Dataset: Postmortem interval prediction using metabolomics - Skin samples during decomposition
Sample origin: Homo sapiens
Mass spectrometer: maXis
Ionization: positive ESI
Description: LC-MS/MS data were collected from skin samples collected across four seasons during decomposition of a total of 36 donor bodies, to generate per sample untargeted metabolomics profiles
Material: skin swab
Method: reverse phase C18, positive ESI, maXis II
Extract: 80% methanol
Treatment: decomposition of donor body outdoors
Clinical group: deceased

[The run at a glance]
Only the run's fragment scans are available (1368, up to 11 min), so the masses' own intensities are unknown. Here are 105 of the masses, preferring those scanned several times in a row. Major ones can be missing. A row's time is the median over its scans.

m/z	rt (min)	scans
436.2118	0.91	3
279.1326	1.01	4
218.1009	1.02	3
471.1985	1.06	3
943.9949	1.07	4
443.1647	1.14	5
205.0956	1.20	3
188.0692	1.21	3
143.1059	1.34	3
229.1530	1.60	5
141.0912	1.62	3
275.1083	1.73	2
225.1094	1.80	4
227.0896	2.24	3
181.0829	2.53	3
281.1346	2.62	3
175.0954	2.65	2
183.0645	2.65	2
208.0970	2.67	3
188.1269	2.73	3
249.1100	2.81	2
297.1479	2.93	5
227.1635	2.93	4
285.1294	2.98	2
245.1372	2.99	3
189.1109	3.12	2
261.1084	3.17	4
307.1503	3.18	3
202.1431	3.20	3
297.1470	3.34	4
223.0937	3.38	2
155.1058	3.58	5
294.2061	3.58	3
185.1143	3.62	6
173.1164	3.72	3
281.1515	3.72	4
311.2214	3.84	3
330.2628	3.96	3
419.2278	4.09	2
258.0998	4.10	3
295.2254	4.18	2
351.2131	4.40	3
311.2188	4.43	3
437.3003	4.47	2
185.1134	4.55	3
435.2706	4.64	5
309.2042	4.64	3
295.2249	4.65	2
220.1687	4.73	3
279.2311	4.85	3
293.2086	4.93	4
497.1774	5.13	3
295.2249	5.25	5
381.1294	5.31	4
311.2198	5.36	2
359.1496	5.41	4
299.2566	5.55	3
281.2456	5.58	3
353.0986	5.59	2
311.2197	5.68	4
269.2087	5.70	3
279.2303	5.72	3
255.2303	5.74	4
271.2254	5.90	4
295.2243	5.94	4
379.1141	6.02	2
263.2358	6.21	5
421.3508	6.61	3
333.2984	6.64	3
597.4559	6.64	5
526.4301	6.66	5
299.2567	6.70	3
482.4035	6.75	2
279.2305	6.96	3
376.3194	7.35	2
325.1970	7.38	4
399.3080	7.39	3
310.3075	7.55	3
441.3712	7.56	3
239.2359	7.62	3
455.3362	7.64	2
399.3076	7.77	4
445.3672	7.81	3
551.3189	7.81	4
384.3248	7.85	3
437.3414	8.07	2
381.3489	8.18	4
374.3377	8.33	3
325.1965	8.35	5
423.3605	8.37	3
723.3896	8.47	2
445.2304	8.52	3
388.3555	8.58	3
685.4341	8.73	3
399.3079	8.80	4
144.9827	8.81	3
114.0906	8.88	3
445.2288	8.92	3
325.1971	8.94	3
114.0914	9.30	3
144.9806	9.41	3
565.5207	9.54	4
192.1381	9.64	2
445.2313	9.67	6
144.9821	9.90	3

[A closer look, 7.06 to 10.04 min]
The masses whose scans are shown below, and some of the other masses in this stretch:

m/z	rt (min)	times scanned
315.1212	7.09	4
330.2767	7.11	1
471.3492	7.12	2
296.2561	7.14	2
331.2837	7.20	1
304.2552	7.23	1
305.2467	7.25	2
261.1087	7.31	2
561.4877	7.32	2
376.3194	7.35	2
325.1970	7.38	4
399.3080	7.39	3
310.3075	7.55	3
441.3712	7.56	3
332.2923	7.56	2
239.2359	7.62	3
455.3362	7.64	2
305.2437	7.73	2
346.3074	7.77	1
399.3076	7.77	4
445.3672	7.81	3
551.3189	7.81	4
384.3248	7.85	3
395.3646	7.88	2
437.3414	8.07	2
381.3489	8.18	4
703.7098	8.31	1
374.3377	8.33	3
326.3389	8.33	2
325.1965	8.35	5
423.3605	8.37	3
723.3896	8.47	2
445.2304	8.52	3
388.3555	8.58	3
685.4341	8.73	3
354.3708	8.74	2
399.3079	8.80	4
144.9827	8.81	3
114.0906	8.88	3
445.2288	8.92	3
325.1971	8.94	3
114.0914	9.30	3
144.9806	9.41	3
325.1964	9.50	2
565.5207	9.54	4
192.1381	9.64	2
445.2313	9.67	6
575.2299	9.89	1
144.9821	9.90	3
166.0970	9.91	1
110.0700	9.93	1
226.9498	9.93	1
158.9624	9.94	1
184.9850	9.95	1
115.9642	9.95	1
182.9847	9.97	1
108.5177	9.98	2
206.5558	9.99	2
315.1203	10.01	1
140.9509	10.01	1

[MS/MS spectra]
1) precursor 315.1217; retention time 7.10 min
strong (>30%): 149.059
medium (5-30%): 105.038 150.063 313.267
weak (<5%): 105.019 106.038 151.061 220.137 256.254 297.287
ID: [M+H]+ of C18H18O5; best candidate, uncertain: Diethylene glycol dibenzoate, O=C(OCCOCCOC(=O)c1ccccc1)c1ccccc1. A better scan would help confirm this. (p = 0.62).
Ranked candidates for C18H18O5 [M+H]+:
- Diethylene glycol dibenzoate, O=C(OCCOCCOC(=O)c1ccccc1)c1ccccc1 (62%)
- other (38%)

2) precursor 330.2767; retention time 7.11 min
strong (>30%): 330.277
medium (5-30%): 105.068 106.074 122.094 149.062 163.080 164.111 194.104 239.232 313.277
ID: Best ion formula, uncertain: C22H36NO+. A better scan would help confirm this.

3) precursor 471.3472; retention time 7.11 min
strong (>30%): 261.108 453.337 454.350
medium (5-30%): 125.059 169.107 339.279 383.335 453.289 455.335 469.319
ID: Best ion formula, uncertain: C30H47O4+.

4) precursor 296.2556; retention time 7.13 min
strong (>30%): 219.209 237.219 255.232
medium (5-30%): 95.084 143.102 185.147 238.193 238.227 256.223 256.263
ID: Best ion formula, uncertain: C18H34NO2+. A better scan would help confirm this. (p = 0.80)

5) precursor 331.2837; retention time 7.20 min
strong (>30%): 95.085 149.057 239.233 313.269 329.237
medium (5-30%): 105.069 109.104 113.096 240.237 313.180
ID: C19H39O4+; most likely C19H38O4 as [M+H]+. No structure assigned. Some main peaks are unassigned, so the spectrum may be mixed.

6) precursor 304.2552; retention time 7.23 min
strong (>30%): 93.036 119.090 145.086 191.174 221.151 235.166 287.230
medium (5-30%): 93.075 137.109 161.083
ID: Losses from the precursor: NH3 to 287.230.

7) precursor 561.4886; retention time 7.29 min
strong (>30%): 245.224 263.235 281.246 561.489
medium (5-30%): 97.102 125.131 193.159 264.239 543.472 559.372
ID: The ion is C36H65O4+. (p = 1.00) Class: Fatty Acyls.

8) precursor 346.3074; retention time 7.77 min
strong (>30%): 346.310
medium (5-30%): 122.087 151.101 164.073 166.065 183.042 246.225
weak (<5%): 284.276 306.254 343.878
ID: Best ion formula, uncertain: C23H40NO+. A better scan would help confirm this.

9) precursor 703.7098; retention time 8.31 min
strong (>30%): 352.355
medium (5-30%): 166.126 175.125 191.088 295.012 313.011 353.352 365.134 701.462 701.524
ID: Ranked ion formulas (unconfirmed): C46H91N2O2+ 0.12.

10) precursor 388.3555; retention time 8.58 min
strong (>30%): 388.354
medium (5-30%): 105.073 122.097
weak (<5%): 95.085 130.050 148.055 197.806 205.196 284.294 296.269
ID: C26H46NO+; most likely C26H45NO as [M+H]+. No structure assigned. (p = 0.95).
Ranked candidates for C26H45NO [M+H]+:
- N-(2-phenylethyl)octadecanamide, CCCCCCCCCCCCCCCCCC(=O)NCCc1ccccc1 (in silico) (10%)
- other (90%)

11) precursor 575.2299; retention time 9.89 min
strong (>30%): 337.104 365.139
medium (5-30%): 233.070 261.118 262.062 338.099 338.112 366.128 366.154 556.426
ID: Best ion formula, uncertain: C31H36NaO9+. A better scan would help confirm this. (p = 0.70)

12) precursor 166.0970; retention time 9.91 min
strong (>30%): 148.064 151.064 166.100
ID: Best ion formula, uncertain: C8H12N3O+. A better scan would help confirm this.

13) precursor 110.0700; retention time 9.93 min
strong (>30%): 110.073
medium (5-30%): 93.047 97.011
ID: Best ion formula, uncertain: C5H8N3+. A better scan would help confirm this.

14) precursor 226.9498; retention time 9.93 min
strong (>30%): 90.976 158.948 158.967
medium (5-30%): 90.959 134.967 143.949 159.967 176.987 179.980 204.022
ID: Likely salt cluster ion. A better scan would help confirm this. (p = 0.95)

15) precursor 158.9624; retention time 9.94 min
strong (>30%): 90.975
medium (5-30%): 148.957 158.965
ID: Likely salt cluster ion. A better scan would help confirm this. (p = 0.95)

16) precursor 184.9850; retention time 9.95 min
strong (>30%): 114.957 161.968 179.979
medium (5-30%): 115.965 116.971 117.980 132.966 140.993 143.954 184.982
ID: Likely inorganic or metal-containing ion. (p = 0.80)

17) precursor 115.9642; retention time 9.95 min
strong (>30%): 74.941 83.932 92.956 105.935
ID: Likely inorganic or metal-containing ion. A better scan would help confirm this. (p = 0.75)

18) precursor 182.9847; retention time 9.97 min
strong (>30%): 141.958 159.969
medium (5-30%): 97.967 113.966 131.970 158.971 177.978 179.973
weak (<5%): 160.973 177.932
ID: Likely inorganic or metal-containing ion. (p = 0.80)

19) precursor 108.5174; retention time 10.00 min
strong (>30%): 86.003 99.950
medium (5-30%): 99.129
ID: Likely inorganic or metal-containing ion. A better scan would help confirm this. (p = 0.78)

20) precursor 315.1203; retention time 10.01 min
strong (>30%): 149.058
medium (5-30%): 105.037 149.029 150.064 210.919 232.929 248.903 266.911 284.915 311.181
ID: Best ion formula, uncertain: C18H19O5+. Some main peaks are unassigned, so the spectrum may be mixed.

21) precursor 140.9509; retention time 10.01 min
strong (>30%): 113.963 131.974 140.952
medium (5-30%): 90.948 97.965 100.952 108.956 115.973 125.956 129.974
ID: Likely inorganic or metal-containing ion. A better scan would help confirm this. (p = 0.51)

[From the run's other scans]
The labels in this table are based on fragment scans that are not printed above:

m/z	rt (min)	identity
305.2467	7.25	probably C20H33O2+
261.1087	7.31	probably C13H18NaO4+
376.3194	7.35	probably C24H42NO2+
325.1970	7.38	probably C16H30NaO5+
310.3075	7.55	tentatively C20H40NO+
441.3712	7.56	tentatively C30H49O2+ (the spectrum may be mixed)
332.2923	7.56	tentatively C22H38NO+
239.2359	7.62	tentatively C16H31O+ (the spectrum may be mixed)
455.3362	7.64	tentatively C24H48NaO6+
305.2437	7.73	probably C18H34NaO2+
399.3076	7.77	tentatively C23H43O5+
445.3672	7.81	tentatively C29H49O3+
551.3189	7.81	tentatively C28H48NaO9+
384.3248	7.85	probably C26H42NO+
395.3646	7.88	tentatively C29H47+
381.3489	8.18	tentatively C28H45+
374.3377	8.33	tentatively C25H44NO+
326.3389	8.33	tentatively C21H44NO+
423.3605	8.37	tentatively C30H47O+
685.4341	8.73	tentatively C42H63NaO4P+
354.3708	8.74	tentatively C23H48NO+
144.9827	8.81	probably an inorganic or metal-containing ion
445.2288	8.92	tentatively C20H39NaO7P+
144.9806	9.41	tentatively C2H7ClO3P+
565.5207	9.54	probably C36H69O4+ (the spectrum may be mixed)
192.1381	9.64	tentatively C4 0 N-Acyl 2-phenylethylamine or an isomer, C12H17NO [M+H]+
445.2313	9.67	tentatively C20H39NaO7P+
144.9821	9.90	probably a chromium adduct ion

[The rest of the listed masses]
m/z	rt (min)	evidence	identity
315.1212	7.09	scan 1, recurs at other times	tentatively Diethylene glycol dibenzoate, C18H18O5 [M+H]+, usually a lab contaminant (perhaps background, or a peak's tail)
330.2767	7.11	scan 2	tentatively C22H36NO+
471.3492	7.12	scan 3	tentatively C30H47O4+
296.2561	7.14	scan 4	tentatively C18H34NO2+
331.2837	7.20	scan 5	probably C19H38O4 [M+H]+ (the spectrum may be mixed)
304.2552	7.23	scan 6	unknown
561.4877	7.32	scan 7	C36H65O4+
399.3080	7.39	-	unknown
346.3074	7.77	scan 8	tentatively C23H40NO+
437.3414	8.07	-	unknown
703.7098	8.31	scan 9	unknown
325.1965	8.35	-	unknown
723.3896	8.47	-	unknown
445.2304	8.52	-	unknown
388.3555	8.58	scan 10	probably C26H45NO [M+H]+
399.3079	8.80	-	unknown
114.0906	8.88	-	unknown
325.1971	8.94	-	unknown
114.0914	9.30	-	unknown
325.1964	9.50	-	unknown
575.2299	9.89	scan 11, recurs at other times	tentatively C31H36NaO9+ (perhaps background, or a peak's tail)
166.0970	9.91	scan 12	tentatively C8H12N3O+
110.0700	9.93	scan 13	tentatively C5H8N3+
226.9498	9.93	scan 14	probably a salt cluster ion
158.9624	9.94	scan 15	probably a salt cluster ion
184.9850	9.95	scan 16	probably an inorganic or metal-containing ion
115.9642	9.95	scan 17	probably an inorganic or metal-containing ion
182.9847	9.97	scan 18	probably an inorganic or metal-containing ion
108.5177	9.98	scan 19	probably an inorganic or metal-containing ion
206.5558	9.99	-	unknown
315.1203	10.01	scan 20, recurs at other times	tentatively C18H19O5+ (the spectrum may be mixed) (perhaps background, or a peak's tail)
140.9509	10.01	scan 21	probably an inorganic or metal-containing ion